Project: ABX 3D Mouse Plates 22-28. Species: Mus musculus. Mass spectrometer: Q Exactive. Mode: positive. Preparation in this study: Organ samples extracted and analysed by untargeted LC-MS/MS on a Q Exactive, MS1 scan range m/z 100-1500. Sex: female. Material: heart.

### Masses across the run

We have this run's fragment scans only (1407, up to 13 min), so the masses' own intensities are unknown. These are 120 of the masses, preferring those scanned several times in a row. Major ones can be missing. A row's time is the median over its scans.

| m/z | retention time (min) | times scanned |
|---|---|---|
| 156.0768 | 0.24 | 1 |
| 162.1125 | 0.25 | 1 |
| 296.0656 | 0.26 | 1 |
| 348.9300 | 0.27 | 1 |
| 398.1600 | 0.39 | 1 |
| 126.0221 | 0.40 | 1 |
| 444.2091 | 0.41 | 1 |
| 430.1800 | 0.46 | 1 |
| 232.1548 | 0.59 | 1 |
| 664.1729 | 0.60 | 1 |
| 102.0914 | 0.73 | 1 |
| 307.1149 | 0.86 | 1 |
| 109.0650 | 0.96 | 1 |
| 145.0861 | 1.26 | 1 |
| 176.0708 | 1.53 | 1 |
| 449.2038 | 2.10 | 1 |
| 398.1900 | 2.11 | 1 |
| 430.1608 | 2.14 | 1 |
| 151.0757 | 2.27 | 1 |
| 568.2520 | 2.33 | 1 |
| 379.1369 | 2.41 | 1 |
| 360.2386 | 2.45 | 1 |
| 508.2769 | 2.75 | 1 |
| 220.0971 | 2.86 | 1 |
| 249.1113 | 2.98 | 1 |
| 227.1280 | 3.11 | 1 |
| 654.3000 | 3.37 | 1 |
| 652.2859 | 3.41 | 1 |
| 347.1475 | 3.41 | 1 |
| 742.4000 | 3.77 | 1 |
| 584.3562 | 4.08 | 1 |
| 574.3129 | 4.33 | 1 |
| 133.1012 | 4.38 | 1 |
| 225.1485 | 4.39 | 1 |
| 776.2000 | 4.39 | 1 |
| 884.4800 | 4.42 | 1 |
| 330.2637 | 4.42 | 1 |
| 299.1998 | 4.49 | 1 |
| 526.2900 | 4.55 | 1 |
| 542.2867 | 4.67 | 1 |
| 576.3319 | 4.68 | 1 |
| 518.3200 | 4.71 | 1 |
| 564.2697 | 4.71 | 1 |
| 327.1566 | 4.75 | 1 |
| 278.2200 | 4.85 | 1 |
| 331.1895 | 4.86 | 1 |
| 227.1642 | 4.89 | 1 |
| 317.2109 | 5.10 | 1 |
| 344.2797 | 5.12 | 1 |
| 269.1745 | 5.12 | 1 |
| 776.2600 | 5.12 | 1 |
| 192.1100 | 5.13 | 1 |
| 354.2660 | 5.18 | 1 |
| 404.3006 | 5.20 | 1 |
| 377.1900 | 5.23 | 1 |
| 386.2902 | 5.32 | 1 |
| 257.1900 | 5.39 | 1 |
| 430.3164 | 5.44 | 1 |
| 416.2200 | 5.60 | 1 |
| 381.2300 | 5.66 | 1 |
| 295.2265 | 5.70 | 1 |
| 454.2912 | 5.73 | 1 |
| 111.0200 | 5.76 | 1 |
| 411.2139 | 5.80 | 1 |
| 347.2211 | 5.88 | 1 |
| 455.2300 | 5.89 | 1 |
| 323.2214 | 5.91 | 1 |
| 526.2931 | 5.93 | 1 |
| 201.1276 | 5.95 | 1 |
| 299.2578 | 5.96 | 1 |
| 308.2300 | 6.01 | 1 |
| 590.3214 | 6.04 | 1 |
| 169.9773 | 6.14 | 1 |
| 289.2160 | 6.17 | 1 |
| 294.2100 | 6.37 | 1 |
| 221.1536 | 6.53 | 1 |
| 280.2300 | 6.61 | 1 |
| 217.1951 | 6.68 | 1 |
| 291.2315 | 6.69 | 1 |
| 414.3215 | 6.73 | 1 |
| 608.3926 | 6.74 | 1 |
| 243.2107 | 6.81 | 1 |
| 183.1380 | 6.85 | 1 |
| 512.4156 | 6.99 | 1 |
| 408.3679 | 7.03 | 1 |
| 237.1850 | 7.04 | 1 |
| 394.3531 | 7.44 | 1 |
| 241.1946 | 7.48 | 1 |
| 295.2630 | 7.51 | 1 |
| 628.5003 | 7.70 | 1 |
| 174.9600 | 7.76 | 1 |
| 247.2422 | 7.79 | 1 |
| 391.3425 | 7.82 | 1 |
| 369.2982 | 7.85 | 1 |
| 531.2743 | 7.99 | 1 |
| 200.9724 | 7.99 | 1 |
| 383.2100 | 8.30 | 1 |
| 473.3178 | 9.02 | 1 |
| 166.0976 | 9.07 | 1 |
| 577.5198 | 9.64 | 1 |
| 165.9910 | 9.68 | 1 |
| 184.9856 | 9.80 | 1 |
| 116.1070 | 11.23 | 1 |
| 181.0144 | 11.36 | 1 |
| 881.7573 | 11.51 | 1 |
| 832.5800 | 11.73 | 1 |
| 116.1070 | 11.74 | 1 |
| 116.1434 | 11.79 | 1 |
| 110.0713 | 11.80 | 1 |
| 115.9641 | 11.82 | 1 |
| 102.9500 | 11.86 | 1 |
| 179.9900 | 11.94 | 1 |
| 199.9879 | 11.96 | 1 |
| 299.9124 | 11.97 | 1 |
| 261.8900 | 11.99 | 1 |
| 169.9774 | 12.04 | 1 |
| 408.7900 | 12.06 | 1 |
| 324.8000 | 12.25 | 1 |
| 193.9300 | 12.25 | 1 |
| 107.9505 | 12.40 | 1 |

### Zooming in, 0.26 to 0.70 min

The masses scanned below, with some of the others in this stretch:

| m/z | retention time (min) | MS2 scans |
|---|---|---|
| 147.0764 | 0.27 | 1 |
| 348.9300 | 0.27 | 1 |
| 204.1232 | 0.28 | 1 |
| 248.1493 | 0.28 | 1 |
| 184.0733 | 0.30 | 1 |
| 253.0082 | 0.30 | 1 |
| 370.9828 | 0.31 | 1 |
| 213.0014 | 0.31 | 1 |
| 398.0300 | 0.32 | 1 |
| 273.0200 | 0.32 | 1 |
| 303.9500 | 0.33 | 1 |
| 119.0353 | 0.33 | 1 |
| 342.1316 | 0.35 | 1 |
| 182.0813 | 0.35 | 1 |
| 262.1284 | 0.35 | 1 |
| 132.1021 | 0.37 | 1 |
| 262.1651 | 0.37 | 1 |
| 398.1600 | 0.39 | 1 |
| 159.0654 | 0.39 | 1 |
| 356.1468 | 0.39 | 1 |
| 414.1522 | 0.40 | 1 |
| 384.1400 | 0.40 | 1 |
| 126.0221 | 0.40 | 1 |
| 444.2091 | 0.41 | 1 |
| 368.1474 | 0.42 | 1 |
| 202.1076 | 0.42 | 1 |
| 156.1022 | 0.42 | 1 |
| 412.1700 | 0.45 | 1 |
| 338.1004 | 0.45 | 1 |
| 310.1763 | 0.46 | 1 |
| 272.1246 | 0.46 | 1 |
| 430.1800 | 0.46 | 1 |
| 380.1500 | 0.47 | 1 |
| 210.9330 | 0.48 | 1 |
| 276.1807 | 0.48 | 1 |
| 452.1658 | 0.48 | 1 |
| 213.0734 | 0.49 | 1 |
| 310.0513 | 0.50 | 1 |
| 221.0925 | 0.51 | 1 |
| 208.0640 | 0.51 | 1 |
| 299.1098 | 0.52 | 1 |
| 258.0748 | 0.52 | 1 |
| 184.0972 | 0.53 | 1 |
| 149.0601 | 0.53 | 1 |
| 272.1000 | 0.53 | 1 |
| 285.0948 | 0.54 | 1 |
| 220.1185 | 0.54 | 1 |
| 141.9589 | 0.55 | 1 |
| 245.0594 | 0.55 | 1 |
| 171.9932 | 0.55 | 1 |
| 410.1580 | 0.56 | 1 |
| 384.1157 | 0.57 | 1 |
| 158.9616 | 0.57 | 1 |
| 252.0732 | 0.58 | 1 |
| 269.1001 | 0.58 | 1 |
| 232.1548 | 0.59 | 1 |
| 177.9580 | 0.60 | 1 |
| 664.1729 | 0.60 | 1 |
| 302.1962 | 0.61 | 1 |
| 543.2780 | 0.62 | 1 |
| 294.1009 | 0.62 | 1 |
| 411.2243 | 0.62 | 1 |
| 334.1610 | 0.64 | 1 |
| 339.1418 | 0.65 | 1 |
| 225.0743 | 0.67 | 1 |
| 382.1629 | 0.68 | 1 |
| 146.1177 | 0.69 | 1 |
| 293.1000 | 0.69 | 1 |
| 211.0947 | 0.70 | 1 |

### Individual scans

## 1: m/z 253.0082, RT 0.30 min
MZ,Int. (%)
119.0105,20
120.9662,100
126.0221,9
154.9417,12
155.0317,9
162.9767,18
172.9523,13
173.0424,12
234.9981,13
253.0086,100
Mass differences fit H2O to 234.9981, HPO3 to 173.0424, C5H8O4 to 120.9662. Composition C5H11NaO8P+; not identified further.

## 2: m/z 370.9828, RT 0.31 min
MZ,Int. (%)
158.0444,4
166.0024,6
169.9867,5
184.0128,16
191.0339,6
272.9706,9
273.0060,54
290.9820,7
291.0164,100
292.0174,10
Likely inorganic or metal-containing ion. A better scan would help confirm this. Confidence 0.78.

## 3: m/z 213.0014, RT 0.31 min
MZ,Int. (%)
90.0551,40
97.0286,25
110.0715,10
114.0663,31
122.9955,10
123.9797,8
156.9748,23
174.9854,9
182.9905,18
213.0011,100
Mass differences fit CH2O to 182.9905. No confident formula. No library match.

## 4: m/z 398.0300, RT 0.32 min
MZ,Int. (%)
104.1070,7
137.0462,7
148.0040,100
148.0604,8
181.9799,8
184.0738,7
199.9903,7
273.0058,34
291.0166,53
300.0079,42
Small ions: 137.0462 C5H5N4O+, 104.1070 C5H14NO+. Ranked ion formulas (unconfirmed): C16H14Cl2N3O5+ 0.09. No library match.

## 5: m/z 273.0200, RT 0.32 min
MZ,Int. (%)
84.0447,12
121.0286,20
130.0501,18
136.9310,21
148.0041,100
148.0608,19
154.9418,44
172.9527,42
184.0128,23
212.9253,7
No confident formula. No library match.

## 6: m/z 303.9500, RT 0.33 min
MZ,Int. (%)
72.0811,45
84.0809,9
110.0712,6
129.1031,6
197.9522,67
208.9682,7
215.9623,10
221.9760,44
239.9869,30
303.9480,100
Likely inorganic or metal-containing ion. Confidence 0.80.

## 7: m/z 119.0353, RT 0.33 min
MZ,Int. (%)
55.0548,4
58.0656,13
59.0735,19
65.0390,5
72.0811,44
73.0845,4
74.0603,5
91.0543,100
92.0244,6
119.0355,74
Composition C5H3N4+; not identified further. Another ion of the same compound would help confirm this.

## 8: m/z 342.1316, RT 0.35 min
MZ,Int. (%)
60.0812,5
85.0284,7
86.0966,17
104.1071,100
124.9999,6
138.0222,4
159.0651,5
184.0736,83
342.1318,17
Peaks explained: 184.0736 C5H15NO4P+, 104.1071 C5H14NO+, 86.0966 C5H12N+, 85.0284 C4H5O2+. Ion C12H25NO8P+, likely [M+H]+ of C12H24NO8P; structure open. Confidence 0.84. Class: Glycerophospholipids.
Possible structures (probability):
  CC(=O)OCC(COP(=O)([O-])OCC[N+](C)(C)C)OC(C)=O as [M+H]+ 0.48
  CC(=O)OC(C)C(=O)OCCOP(=O)(O)OCC[N+](C)(C)C as [M+H]+ 0.06
  other 0.46

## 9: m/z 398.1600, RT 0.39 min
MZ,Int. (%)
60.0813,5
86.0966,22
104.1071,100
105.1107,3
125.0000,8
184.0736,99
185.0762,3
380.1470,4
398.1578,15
Small ions: 104.1071 C5H14NO+, 86.0966 C5H12N+, 60.0813 C3H10N+. Possible markers: 104.1071 (choline). No confident formula. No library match.

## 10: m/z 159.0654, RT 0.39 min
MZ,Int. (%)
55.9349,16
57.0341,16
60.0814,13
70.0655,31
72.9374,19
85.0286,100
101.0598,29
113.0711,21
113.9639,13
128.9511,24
Small ions: 113.0711 C5H9N2O+, 101.0598 C5H9O2+, 85.0286 C4H5O2+, 57.0341 C3H5O+. Possible markers: 85.0286 (the acylcarnitine marker). No confident formula. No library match.

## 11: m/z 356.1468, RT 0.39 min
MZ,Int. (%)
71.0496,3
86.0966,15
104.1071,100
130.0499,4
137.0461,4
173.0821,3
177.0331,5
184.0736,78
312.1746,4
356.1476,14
Tentatively the lipid LPC 5:1;O (C13H26NO8P, [M+H]+). Confidence 0.87.

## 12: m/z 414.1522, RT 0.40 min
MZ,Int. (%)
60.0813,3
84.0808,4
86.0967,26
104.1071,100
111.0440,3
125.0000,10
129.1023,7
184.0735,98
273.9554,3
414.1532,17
Peaks explained: 184.0735 C5H15NO4P+, 104.1071 C5H14NO+. Tentative composition C15H29NO10P+. Confidence 0.76. Class: Glycerophospholipids.

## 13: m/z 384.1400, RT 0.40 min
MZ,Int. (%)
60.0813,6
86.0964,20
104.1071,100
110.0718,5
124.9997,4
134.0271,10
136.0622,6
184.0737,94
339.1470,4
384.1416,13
Peaks explained: 184.0737 C5H15NO4P+, 104.1071 C5H14NO+, 86.0964 C5H12N+. Tentatively the lipid LPC 6:2;O2 (C14H26NO9P, [M+H]+). Confidence 0.69.

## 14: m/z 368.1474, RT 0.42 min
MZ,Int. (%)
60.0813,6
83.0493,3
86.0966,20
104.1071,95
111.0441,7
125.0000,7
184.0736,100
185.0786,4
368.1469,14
Tentative composition C14H27NO8P+. Another ion of the same compound would help confirm this. Confidence 0.58.

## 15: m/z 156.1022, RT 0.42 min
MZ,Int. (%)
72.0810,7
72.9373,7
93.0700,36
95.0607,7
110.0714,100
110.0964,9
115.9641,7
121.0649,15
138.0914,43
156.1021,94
Mass differences fit H2O to 138.0914, H2O + NH3 to 121.0649. Tentative composition C8H14NO2+. The call may need more than this one scan.

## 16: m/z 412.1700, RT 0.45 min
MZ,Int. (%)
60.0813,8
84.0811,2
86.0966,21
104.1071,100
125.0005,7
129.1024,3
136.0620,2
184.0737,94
Small ions: 104.1071 C5H14NO+, 86.0966 C5H12N+, 60.0813 C3H10N+. Possible markers: 104.1071 (choline). No confident formula. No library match.

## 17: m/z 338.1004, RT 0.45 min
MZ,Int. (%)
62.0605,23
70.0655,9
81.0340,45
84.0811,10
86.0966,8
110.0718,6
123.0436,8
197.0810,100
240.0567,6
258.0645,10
Mass differences fit C2H8NO4P to 197.0810. Assigned product ions: 197.0810 C10H13O4+, 81.0340 C5H5O+, 62.0605 C2H8NO+. Ion C12H21NO8P+, likely [M+H]+ of C12H20NO8P; structure open. Confidence 0.72.
Possible structures for C12H20NO8P [M+H]+ (probability):
  NCCOP(=O)(O)OCC(O)COC(=O)CCc1ccco1 (in silico) 0.10
  NCCOP(=O)(O)OCC(CO)OC(=O)CCc1ccco1 (in silico) 0.06
  other 0.84

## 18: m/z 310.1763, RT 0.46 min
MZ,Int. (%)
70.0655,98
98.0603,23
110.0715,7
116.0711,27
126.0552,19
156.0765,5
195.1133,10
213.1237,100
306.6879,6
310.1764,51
Fragments: 213.1237 C10H17N2O3+, 116.0711 C5H10NO2+, 98.0603 C5H8NO+, 70.0655 C4H8N+. [M+H]+ of C15H23N3O4; probably Pro-Pro-Pro, O=C(O)C1CCCN1C(=O)C1CCCN1C(=O)C1CCCN1 or a near isomer. Confidence 0.78. Class: Polypeptides.

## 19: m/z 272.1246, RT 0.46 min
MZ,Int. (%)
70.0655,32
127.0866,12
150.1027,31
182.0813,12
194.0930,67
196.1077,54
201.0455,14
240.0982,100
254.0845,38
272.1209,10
Mass differences fit CH4O to 240.0982. Ion C11H18N3O5+, likely [M+H]+ of C11H17N3O5; structure open. Confidence 0.80.
Possible structures for C11H17N3O5 [M+H]+ (probability):
  COC(C)C(NC(Cc1cnc[nH]1)C(=O)O)C(=O)O (in silico) 0.14
  other 0.86

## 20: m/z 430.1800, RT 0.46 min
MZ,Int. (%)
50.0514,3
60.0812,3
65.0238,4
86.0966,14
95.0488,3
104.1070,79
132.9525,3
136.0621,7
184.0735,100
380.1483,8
Small ions: 104.1070 C5H14NO+, 86.0966 C5H12N+. Possible markers: 104.1070 (choline). Ranked ion formulas (unconfirmed): C22H28N3O4S+ 0.70. Top candidate: [M+H]+ of C22H27N3O4S. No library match.

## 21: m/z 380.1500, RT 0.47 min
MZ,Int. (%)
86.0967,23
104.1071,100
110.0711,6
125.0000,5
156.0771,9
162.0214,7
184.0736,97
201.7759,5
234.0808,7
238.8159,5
Small ions: 156.0771 C6H10N3O2+, 110.0711 C5H8N3+, 104.1071 C5H14NO+, 86.0967 C5H12N+. Possible markers: 104.1071 (choline). No confident formula. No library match.

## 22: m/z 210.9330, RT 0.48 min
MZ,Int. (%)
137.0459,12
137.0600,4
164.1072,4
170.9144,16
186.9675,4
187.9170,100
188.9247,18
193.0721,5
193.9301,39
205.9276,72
Likely inorganic or metal-containing ion. Confidence 0.80.

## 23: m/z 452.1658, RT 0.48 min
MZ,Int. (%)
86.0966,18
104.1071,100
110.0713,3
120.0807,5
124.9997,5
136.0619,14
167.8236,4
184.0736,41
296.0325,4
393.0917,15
Mass differences fit C3H9N to 393.0917. Small ions: 136.0619 C5H6N5+, 104.1071 C5H14NO+, 86.0966 C5H12N+. Possible markers: 104.1071 (choline). No confident formula. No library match.

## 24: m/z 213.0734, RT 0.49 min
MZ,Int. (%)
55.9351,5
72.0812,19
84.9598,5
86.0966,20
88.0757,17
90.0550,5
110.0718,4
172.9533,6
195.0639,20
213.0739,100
Mass differences fit H2O to 195.0639. Small ions: 90.0550 C3H8NO2+. No confident formula. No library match.

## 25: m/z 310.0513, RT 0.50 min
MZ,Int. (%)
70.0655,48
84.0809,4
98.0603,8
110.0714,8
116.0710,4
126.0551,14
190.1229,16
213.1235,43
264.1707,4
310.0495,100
Small ions: 126.0551 C6H8NO2+, 110.0714 C5H8N3+, 98.0603 C5H8NO+, 84.0809 C5H10N+, 70.0655 C4H8N+. Possible markers: 110.0714 (histidine immonium), 70.0655 (proline immonium). No confident formula. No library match.

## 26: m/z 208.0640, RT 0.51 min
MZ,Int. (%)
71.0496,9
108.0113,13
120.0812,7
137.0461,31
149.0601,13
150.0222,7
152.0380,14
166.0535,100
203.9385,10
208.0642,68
Mass differences fit C2H2O to 166.0535. Small ions: 120.0812 C8H10N+, 71.0496 C4H7O+. No confident formula. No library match.

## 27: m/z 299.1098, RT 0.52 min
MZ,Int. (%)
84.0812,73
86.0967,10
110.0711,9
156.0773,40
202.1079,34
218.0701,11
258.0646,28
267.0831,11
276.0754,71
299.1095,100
Mass differences fit CH4O to 267.0831. Tentative composition C10H23N2O4S2+. Another ion of the same compound would help confirm this. Confidence 0.59.

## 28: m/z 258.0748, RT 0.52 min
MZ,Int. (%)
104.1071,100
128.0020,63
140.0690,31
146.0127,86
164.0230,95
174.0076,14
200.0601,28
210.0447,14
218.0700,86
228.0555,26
Small ions: 104.1071 C5H14NO+. Possible markers: 104.1071 (choline). No confident formula. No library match.

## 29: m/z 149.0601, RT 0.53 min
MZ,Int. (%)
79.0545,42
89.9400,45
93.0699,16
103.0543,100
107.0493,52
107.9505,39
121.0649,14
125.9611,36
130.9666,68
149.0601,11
Mass differences fit CO to 121.0649, C2H2O to 107.0493, CH2O2 to 103.0543. Ion C9H9O2+, likely [M+H]+ of C9H8O2; structure open. Confidence 0.87.

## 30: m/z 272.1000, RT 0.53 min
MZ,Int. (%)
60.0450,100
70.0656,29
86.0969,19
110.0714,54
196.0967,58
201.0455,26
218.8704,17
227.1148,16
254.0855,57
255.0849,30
Small ions: 110.0714 C5H8N3+, 86.0969 C5H12N+, 70.0656 C4H8N+, 60.0450 C2H6NO+. Possible markers: 110.0714 (histidine immonium), 86.0969 (leucine or isoleucine immonium), 70.0656 (proline immonium). No confident formula. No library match.

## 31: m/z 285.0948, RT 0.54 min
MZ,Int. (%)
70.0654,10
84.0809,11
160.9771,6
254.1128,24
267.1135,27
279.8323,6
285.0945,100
Small ions: 84.0809 C5H10N+, 70.0654 C4H8N+. Possible markers: 84.0809 (lysine or pipecolate immonium), 70.0654 (proline immonium). No confident formula. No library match.

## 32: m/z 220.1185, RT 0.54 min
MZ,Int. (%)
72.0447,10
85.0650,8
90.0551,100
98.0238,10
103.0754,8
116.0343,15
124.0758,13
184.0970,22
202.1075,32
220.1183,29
Assigned ions: 202.1075 C9H16NO4+, 90.0551 C3H8NO2+. Level 2: pantothenic acid | C9H17NO5 | [M+H]+ | CC(C)(CO)C(O)C(=O)NCCC(=O)O. Class: Organic oxygen compounds / Organooxygen compounds.

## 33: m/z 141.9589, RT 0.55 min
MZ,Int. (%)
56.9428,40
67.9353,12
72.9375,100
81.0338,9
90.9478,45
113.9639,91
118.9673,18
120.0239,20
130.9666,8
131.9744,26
Likely inorganic or metal-containing ion. Confidence 0.80.

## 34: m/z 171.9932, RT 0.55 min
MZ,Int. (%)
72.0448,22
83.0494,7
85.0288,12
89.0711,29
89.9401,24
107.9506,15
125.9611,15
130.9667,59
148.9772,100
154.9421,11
Likely inorganic or metal-containing ion. Confidence 0.80.

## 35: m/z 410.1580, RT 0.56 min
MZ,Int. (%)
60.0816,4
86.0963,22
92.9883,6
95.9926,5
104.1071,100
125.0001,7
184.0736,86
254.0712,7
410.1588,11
Small ions: 104.1071 C5H14NO+, 86.0963 C5H12N+. Possible markers: 104.1071 (choline). No confident formula. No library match.

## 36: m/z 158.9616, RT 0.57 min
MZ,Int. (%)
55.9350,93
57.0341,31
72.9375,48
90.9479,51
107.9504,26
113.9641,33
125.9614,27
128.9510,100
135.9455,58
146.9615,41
Likely salt cluster ion. Confidence 0.80.

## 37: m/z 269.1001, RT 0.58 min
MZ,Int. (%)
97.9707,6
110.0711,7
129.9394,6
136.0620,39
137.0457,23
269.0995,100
Small ions: 137.0457 C5H5N4O+, 136.0620 C5H6N5+, 110.0711 C5H8N3+. Possible markers: 136.0620 (protonated adenine), 110.0711 (histidine immonium). Ranked ion formulas (unconfirmed): C9H13N6O4+ 0.08. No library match.

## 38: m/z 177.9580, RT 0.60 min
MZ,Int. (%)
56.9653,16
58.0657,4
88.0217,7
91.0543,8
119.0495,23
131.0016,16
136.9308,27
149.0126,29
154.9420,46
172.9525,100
Likely inorganic or metal-containing ion. Confidence 0.80.

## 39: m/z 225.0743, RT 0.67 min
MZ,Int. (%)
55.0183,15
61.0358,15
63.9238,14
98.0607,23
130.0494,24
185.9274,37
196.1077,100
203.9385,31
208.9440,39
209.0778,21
Small ions: 130.0494 C5H8NO3+, 55.0183 C3H3O+. No confident formula. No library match.

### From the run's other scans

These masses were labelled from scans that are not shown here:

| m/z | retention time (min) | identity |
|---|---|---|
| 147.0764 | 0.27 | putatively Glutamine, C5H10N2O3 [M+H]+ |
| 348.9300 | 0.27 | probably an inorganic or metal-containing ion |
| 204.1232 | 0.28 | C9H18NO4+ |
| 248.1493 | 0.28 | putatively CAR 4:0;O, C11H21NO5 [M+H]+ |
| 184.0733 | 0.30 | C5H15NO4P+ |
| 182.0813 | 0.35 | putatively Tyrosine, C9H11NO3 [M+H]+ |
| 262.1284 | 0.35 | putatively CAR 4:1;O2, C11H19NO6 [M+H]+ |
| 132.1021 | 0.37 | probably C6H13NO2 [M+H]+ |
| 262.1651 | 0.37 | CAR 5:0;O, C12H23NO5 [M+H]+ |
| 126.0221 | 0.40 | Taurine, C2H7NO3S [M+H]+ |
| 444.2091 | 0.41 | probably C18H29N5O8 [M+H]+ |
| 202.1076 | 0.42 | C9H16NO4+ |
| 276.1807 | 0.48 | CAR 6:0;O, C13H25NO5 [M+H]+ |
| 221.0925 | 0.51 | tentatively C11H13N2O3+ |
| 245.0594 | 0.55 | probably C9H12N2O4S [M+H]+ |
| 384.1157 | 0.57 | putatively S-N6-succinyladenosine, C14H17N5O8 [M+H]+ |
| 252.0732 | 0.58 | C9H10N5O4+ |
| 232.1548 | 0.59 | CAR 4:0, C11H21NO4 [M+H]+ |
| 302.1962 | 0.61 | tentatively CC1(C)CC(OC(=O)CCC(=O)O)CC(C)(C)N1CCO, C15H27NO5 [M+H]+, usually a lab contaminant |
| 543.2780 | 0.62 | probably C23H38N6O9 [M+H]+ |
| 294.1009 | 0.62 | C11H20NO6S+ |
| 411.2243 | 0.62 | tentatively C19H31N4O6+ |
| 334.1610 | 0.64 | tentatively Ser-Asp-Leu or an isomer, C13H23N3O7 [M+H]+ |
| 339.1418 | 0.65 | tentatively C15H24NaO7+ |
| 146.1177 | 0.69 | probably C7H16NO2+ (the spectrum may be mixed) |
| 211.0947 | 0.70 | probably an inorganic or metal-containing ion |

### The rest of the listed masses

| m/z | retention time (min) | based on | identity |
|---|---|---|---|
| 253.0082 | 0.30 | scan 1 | probably C5H11NaO8P+ |
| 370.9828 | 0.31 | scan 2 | probably an inorganic or metal-containing ion |
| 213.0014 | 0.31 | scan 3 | not assigned |
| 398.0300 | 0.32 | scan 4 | not assigned |
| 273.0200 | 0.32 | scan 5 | not assigned |
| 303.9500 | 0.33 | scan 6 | probably an inorganic or metal-containing ion |
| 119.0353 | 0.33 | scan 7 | probably C5H3N4+ |
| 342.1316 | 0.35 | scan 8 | probably C12H24NO8P [M+H]+ |
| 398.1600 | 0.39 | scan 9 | not assigned |
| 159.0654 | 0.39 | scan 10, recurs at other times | not assigned (perhaps background, or a peak's tail) |
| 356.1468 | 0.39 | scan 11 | tentatively LPC 5:1;O, C13H26NO8P [M+H]+ |
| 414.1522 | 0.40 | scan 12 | tentatively C15H29NO10P+ |
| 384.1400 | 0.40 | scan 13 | tentatively LPC 6:2;O2, C14H26NO9P [M+H]+ |
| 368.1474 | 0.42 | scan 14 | tentatively C14H27NO8P+ |
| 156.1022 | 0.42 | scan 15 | tentatively C8H14NO2+ |
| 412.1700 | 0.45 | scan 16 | not assigned |
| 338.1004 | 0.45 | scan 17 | probably C12H20NO8P [M+H]+ |
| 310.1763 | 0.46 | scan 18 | likely Pro-Pro-Pro or an isomer, C15H23N3O4 [M+H]+ |
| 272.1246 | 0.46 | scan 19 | probably C11H17N3O5 [M+H]+ |
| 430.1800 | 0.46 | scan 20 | not assigned |
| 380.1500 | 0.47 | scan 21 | not assigned |
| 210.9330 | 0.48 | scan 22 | probably an inorganic or metal-containing ion |
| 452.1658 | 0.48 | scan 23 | not assigned |
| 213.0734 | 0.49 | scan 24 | not assigned |
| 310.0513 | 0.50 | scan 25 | not assigned |
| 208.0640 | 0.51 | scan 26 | not assigned |
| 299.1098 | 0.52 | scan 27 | tentatively C10H23N2O4S2+ |
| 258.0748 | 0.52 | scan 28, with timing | probably [M+K]+ of the molecule that gives 220.1185 (putatively pantothenic acid) |
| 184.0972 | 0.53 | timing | probably [M+H-2H2O]+ of the molecule that gives 220.1185 (putatively pantothenic acid) |
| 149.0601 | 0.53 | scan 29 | probably C9H8O2 [M+H]+ |
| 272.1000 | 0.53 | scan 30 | not assigned |
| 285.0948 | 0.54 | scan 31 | not assigned |
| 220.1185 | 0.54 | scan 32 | putatively pantothenic acid, C9H17NO5 [M+H]+ |
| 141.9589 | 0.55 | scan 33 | probably an inorganic or metal-containing ion |
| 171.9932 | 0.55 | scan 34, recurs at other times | probably an inorganic or metal-containing ion (perhaps background, or a peak's tail) |
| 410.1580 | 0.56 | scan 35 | not assigned |
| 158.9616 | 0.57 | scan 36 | probably a salt cluster ion |
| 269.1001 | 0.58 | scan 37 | not assigned |
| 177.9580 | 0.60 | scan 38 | probably an inorganic or metal-containing ion |
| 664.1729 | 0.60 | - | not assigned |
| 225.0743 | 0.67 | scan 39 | not assigned |
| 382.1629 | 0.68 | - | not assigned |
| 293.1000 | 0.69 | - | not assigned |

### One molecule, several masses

- At 0.54 min, 3 masses probably come from one molecule, putatively pantothenic acid (C9H17NO5): 220.1185 [M+H]+, 258.0748 [M+K]+ and 184.0972 [M+H-2H2O]+.